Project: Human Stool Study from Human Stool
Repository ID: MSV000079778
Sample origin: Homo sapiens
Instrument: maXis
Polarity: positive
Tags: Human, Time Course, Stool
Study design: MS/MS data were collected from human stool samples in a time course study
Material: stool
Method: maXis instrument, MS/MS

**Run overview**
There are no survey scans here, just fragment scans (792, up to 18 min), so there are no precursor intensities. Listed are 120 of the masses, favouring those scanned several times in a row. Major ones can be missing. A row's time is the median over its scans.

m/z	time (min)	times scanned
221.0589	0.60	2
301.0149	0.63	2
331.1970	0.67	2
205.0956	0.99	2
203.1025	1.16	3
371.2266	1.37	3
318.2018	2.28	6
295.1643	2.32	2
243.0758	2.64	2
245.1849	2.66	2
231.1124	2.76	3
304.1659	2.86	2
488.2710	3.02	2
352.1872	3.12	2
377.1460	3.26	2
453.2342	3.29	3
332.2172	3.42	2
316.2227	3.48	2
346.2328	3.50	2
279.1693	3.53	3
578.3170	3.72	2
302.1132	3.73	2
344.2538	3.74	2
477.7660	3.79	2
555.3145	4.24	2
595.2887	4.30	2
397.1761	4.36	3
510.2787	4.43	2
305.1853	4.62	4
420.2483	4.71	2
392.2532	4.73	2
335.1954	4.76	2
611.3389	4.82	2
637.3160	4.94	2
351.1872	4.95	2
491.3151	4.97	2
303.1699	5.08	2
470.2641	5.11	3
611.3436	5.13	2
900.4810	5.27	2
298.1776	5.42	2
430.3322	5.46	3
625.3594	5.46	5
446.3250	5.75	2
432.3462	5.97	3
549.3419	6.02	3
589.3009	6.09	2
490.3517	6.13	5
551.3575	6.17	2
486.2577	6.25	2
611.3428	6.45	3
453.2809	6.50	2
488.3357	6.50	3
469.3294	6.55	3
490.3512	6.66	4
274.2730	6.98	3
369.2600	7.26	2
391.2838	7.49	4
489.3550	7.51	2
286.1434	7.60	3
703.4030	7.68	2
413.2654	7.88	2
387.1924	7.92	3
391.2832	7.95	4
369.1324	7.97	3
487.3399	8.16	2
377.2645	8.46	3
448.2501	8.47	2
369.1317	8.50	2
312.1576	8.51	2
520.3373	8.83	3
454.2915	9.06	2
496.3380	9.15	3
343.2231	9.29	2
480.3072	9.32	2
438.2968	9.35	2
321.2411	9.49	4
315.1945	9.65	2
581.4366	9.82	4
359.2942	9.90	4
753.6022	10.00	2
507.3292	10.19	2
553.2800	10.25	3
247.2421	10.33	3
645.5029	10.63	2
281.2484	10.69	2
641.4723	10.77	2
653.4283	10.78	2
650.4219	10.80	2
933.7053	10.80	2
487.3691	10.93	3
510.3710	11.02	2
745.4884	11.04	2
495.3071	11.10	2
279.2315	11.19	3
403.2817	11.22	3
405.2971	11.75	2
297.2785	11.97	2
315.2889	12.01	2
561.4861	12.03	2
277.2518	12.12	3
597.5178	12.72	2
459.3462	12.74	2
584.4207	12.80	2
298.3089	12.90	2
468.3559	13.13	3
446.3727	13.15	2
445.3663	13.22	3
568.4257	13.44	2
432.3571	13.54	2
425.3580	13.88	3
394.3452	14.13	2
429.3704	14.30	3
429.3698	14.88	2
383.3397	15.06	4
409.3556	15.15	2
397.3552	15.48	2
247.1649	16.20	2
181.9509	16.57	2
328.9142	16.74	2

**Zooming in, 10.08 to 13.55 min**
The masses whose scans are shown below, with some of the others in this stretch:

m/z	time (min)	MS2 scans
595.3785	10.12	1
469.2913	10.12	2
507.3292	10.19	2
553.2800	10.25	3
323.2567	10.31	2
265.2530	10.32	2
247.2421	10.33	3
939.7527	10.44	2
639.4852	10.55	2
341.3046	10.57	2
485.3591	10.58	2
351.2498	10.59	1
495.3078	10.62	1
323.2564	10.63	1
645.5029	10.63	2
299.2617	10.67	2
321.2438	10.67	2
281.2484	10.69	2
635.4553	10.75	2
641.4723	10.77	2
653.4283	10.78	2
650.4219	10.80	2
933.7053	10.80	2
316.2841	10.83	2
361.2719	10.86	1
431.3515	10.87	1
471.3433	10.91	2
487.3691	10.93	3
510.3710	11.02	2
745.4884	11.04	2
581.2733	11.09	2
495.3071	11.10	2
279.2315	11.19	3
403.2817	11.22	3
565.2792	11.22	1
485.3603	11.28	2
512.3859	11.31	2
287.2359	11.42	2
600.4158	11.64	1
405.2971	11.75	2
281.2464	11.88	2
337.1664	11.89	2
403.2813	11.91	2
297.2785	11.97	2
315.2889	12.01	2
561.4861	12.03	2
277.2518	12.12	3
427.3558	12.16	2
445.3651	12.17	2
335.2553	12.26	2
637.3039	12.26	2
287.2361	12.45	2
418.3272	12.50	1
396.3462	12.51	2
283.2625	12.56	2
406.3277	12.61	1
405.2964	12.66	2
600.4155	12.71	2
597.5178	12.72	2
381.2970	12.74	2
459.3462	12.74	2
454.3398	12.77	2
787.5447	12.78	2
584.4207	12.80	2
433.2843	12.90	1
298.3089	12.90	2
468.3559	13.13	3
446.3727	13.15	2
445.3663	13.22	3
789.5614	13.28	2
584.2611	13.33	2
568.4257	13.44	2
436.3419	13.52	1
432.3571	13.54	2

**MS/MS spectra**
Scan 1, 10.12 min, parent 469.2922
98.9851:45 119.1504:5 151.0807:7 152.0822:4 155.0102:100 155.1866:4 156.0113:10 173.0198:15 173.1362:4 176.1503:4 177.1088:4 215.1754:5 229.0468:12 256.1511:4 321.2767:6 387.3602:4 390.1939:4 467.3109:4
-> A weak lead: LPG O-16:1, C22H45O8P, [M+H]+. This scan alone may not settle the call.
Peak formulas, by exact mass:
  229.0468 = C6H14O7P+
  155.0102 = C3H8O5P+
  98.9851 = H4O4P+

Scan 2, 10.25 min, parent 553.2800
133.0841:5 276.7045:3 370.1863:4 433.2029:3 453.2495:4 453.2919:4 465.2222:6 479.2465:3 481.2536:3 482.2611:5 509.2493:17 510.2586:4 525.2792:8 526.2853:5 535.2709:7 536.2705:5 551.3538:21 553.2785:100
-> Tentative composition C33H37N4O4+.

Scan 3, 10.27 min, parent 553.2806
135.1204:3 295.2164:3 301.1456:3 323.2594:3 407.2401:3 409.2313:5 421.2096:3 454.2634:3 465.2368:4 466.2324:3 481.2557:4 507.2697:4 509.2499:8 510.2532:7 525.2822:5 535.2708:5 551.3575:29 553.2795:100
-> Losses from the precursor: H2O to 535.2708.

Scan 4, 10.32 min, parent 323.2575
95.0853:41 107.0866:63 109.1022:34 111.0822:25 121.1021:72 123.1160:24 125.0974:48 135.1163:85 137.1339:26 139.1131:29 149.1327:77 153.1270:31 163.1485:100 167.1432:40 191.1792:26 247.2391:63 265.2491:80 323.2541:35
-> Ion formula C20H35O3+; adduct and structure open. This scan alone may not settle the call.
Peak formulas, by exact mass:
  191.1792 = C14H23+
  167.1432 = C11H19O+
  163.1485 = C12H19+
  153.1270 = C10H17O+
  149.1327 = C11H17+
  135.1163 = C10H15+
  123.1160 = C9H15+
  121.1021 = C9H13+
  95.0853 = C7H11+

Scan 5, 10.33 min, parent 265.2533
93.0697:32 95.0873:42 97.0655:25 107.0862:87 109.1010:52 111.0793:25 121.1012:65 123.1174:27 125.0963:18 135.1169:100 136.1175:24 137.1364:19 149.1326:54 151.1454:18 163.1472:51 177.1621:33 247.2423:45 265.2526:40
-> Tentative composition C18H33O+.
Peak formulas, by exact mass:
  265.2526 = C18H33O+ precursor
  247.2423 = C18H31+ loss of H2O
  163.1472 = C12H19+
  149.1326 = C11H17+
  135.1169 = C10H15+
  125.0963 = C8H13O+
  123.1174 = C9H15+
  121.1012 = C9H13+
  109.1010 = C8H13+
  107.0862 = C8H11+
  97.0655 = C6H9O+
  93.0697 = C7H9+

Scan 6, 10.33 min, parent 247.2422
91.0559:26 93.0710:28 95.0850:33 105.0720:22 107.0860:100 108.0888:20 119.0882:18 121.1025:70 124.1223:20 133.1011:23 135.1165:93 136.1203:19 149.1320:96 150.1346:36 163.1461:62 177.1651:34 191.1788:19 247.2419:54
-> Ion formula C18H31+; adduct and structure open. Another ion of the same compound would help confirm this.

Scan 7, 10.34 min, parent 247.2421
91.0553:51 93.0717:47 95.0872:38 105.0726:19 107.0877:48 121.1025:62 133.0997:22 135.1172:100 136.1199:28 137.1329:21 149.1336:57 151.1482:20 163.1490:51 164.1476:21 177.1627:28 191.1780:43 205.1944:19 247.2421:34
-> Ion formula C18H31+; adduct and structure open. Another ion of the same compound would help confirm this.

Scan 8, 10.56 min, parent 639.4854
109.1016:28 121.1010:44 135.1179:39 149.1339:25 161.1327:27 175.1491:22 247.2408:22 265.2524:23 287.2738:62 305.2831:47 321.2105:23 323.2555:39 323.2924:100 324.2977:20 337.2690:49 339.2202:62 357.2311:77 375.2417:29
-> By mass alone: 161.1327 C12H17+, 121.1010 C9H13+, 109.1016 C8H13+.

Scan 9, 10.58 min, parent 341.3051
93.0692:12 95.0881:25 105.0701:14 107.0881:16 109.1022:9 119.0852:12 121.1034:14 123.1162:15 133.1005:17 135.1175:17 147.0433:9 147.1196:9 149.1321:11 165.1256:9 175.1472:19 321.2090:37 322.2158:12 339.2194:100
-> Tentative composition C21H41O3+. This scan alone may not settle the call. Much of the strong signal is not assigned to this ion.

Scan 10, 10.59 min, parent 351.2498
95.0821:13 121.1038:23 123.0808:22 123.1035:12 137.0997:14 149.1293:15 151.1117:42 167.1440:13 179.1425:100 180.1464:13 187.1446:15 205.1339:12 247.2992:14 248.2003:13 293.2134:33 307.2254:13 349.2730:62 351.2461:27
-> By mass alone: 167.1440 C11H19O+, 123.0808 C8H11O+.

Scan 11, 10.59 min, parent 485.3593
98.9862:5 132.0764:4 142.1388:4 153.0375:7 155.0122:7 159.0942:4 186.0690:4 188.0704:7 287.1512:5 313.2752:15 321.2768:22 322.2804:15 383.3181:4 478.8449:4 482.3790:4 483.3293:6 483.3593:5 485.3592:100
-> No annotation.

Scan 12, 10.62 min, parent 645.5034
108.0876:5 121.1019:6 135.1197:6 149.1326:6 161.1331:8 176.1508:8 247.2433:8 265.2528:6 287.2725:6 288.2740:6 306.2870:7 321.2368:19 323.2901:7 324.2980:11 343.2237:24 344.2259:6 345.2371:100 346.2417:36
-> By mass alone: 161.1331 C12H17+, 149.1326 C11H17+, 121.1019 C9H13+.

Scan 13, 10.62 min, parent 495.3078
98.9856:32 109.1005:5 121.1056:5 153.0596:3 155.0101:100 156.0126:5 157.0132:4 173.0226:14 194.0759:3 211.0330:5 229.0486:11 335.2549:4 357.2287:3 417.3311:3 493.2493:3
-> Ion formula C24H48O8P+; adduct and structure open. Likely class: Glycerophospholipids.
Peak formulas, by exact mass:
  155.0101 = C3H8O5P+
  109.1005 = C8H13+

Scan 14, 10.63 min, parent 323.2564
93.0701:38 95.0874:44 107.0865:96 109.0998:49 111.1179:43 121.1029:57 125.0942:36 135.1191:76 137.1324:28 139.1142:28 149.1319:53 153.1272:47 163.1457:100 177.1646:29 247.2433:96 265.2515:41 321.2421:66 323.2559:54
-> By mass alone: 149.1319 C11H17+, 137.1324 C10H17+, 93.0701 C7H9+.

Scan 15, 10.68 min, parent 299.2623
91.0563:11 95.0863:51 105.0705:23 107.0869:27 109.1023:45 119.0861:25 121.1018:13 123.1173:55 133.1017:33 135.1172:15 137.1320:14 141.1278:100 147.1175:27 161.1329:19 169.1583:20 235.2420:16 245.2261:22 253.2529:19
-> By mass alone: 95.0863 C7H11+.

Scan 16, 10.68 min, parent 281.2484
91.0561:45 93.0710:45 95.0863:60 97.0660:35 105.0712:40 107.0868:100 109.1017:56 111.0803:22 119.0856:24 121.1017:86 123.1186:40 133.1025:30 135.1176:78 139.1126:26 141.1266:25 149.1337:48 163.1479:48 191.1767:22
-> Ion formula C18H33O2+; adduct and structure open. This scan alone may not settle the call.

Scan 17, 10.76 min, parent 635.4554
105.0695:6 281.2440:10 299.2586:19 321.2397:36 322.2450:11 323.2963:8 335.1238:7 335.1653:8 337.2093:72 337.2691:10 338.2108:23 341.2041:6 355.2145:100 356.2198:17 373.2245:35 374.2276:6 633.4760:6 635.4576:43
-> By mass alone: 105.0695 C8H9+.

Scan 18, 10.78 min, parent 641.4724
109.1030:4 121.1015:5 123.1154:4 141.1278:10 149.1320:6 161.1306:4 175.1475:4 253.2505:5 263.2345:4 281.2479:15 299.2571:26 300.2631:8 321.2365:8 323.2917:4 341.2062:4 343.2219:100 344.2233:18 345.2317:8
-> By mass alone: 149.1320 C11H17+, 141.1278 C9H17O+.

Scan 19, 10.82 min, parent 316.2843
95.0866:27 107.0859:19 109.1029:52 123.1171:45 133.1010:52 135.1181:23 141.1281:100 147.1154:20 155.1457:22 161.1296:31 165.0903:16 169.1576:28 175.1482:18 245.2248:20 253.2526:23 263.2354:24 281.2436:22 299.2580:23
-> Tentative composition C18H38NO3+. This scan alone may not settle the call.

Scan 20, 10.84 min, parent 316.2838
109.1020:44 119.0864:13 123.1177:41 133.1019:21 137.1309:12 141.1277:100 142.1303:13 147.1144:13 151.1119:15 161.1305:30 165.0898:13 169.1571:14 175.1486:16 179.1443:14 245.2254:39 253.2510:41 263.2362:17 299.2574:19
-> C18H38NO3+; most likely C18H34O3 as [M+NH4]+. No structure assigned.
Peak formulas, by exact mass:
  299.2574 = C18H35O3+ loss of NH3
  263.2362 = C18H31O+ loss of 2 H2O + NH3
  245.2254 = C18H29+
  151.1119 = C10H15O+
  141.1277 = C9H17O+
  133.1019 = C10H13+
  123.1177 = C9H15+
  119.0864 = C9H11+
  109.1020 = C8H13+
Ranked candidates for C18H34O3 [M+NH4]+:
  48% 10-Oxooctadecanoic acid, CCCCCCCCC(=O)CCCCCCCCC(=O)O
  3% 9-Oxooctadecanoic acid, CCCCCCCCCC(=O)CCCCCCCC(=O)O
  49% other

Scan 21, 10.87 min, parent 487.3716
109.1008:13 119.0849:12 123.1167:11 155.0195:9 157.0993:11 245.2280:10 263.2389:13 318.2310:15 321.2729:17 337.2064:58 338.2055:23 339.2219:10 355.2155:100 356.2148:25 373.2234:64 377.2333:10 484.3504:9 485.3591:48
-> By mass alone: 123.1167 C9H15+, 119.0849 C9H11+, 109.1008 C8H13+.

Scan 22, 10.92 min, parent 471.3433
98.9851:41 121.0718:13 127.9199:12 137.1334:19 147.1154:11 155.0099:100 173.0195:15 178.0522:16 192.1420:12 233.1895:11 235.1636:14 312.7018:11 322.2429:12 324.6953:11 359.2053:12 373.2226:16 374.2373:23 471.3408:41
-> Ion formula C30H47O4+; adduct and structure open. This scan alone may not settle the call. Much of the strong signal is not assigned to this ion.

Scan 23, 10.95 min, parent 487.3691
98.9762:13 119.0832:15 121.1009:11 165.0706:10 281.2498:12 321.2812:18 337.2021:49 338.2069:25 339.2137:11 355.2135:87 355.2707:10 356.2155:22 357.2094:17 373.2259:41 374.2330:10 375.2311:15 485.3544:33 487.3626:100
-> By mass alone: 121.1009 C9H13+.

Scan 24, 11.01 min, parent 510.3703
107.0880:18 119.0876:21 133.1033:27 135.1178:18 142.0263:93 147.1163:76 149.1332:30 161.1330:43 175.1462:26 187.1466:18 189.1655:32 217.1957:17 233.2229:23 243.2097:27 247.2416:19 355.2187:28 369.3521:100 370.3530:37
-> C29H53NO4P+; most likely C29H52NO4P as [M+H]+. No structure assigned.
Peak formulas, by exact mass:
  369.3521 = C27H45+
  247.2416 = C18H31+
  243.2097 = C18H27+
  217.1957 = C16H25+
  161.1330 = C12H17+
  149.1332 = C11H17+
  147.1163 = C11H15+
  142.0263 = C2H9NO4P+
  135.1178 = C10H15+
Ranked candidates for C29H52NO4P [M+H]+:
  22% CC(C)CCCC(C)C1CCC2C3CC=C4CC(OP(=O)(O)OCCN)CCC4(C)C3CCC12C
  4% CC(C)CCCC(C)C1CCC2C3CC=C4CC(NCCOP(=O)(O)O)CCC4(C)C3CCC12C (in silico)
  74% other

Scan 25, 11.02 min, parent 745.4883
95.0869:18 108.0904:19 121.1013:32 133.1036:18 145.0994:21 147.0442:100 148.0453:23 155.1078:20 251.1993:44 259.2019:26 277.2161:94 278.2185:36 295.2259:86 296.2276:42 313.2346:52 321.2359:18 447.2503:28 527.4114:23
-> By mass alone: 121.1013 C9H13+.

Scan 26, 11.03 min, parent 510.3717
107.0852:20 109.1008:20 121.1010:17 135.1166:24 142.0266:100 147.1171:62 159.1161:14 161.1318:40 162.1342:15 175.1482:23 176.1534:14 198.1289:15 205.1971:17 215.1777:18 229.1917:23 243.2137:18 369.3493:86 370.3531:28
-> Tentatively CC(C)CCCC(C)C1CCC2C3CC=C4CC(OP(=O)(O)OCCN)CCC4(C)C3CCC12C (C29H52NO4P, [M+H]+). Likely class: Steroids and steroid derivatives.
Peak formulas, by exact mass:
  198.1289 = C14H16N+
  175.1482 = C13H19+
  161.1318 = C12H17+
  159.1161 = C12H15+
  147.1171 = C11H15+
  142.0266 = C2H9NO4P+
  135.1166 = C10H15+
  121.1010 = C9H13+
  109.1008 = C8H13+
  107.0852 = C8H11+
Ranked candidates for C29H52NO4P [M+H]+:
  55% CC(C)CCCC(C)C1CCC2C3CC=C4CC(OP(=O)(O)OCCN)CCC4(C)C3CCC12C
  4% CC(C)CCCC(C)C1CCC2C3CC=C4CC(NCCOP(=O)(O)O)CCC4(C)C3CCC12C (in silico)
  41% other

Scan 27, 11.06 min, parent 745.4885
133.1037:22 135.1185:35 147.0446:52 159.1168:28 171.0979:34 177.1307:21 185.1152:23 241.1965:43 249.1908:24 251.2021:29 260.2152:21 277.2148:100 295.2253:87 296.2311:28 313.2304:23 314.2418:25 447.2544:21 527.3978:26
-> By mass alone: 159.1168 C12H15+.

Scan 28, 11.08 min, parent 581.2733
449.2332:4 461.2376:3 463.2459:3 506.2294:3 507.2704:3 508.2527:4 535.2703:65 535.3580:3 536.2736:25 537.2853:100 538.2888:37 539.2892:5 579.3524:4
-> C34H37N4O5+; most likely C34H36N4O5 as [M+H]+. No structure assigned.
Peak formulas, by exact mass:
  537.2853 = C33H37N4O3+ loss of CO2
  535.2703 = C33H35N4O3+ loss of CH2O2
Ranked candidates for C34H36N4O5 [M+H]+:
  44% C=Cc1c2[nH]c(c1C)C=C1NC(=C3c4[nH]c(c(C)c4C(=O)C3C(=O)O)C=c3[nH]c(c(C)c3CC)=C2)C(CCC(=O)O)C1C
  8% C=Cc1c(C)c2cc3nc(c(CC(=O)O)c4[nH]c(cc5nc(cc1[nH]2)C(C)=C5CC)c(C)c4C(=O)O)C(CCC=O)C3C
  8% CCC1=C(C)c2cc3nc(cc4[nH]c(c5c6[nH]c(cc1n2)c(C)c6C(=O)OC5=O)C(CCC(=O)O)C4C)C(C)=C3C(C)C
  40% other

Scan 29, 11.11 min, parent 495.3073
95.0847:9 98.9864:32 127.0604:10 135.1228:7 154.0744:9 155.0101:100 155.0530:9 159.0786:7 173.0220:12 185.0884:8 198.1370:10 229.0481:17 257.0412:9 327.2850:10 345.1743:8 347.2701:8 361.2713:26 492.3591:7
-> Tentative composition C24H48O8P+. This scan alone may not settle the call.
Peak formulas, by exact mass:
  347.2701 = C19H40O3P+
  257.0412 = C7H14O8P+
  229.0481 = C6H14O7P+
  173.0220 = C3H10O6P+
  155.0101 = C3H8O5P+
  95.0847 = C7H11+

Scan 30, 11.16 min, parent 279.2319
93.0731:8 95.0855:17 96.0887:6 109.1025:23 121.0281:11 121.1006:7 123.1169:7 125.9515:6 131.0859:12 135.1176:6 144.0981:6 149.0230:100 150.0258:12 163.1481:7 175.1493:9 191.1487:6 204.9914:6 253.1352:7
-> Ion formula C18H31O2+; adduct and structure open. This scan alone may not settle the call. Much of the strong signal is not assigned to this ion.

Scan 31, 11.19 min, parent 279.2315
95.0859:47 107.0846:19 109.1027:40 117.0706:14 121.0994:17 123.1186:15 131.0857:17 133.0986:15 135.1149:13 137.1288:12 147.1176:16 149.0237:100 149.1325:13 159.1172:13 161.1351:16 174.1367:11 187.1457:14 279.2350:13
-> Ion formula C18H31O2+; adduct and structure open. Much of the strong signal is not assigned to this ion.

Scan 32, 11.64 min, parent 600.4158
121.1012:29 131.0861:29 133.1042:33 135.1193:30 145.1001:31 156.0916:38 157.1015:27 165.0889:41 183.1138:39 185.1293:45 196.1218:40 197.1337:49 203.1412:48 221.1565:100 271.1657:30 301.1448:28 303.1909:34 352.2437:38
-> By mass alone: 157.1015 C12H13+, 131.0861 C10H11+, 121.1012 C9H13+.

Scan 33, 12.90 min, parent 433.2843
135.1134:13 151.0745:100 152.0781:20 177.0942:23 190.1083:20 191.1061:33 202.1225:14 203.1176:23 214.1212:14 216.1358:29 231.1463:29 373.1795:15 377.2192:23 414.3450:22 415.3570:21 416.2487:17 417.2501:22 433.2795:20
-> Tentative composition C28H37N2O2+. This scan alone may not settle the call.

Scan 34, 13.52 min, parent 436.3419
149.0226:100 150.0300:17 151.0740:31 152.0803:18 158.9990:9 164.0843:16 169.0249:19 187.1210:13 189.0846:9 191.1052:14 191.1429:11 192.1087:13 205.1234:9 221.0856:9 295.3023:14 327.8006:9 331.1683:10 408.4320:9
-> Tentative composition C26H46NO4+.

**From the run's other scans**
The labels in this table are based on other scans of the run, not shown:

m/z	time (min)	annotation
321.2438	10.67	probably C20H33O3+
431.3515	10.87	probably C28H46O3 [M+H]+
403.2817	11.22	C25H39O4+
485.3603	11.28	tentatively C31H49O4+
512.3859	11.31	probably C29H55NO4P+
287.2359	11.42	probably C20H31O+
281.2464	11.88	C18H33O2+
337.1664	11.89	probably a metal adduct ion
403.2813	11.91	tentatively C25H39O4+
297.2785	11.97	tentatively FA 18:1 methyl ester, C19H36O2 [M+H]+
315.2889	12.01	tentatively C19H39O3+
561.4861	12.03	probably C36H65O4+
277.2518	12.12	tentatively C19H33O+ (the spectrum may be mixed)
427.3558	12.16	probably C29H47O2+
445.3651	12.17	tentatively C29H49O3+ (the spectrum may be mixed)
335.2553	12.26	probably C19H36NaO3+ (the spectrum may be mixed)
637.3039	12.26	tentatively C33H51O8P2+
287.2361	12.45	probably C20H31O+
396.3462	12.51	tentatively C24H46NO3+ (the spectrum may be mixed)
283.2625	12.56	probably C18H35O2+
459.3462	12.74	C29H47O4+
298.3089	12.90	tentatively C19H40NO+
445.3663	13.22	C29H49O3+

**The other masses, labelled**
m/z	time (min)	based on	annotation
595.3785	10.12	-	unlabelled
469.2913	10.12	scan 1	tentatively LPG O-16:1, C22H45O8P [M+H]+
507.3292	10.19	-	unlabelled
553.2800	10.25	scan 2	tentatively C33H37N4O4+
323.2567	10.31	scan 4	probably C20H35O3+
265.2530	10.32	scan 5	tentatively C18H33O+
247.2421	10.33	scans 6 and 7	probably C18H31+
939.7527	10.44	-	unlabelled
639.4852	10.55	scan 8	unlabelled
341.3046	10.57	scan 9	tentatively C21H41O3+ (the spectrum may be mixed)
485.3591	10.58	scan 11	unlabelled
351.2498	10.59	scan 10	unlabelled
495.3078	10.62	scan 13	C24H48O8P+
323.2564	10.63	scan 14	unlabelled
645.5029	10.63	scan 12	unlabelled
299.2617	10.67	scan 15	unlabelled
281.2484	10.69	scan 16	probably C18H33O2+
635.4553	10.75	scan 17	unlabelled
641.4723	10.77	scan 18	unlabelled
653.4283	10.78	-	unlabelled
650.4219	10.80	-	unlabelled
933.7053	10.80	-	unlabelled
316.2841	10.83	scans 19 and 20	probably C18H34O3 [M+NH4]+
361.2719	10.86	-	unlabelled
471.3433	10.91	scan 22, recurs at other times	probably C30H47O4+ (the spectrum may be mixed) (perhaps background, or a peak's tail)
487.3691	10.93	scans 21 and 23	unlabelled
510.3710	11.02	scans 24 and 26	tentatively CC(C)CCCC(C)C1CCC2C3CC=C4CC(OP(=O)(O)OCCN)CCC4(C)C3CCC12C, C29H52NO4P [M+H]+
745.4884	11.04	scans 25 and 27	unlabelled
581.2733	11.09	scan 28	probably C34H36N4O5 [M+H]+
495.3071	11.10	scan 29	tentatively C24H48O8P+
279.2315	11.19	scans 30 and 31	probably C18H31O2+ (the spectrum may be mixed)
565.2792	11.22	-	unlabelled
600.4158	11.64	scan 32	unlabelled
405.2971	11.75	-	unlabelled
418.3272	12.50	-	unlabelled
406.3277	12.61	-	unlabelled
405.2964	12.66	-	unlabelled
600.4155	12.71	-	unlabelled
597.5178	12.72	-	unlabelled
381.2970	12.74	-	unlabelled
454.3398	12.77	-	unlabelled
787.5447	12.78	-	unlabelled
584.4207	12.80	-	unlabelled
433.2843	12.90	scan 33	tentatively C28H37N2O2+
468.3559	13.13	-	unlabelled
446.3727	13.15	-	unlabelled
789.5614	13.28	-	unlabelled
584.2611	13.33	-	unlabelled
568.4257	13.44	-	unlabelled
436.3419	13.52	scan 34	tentatively C26H46NO4+
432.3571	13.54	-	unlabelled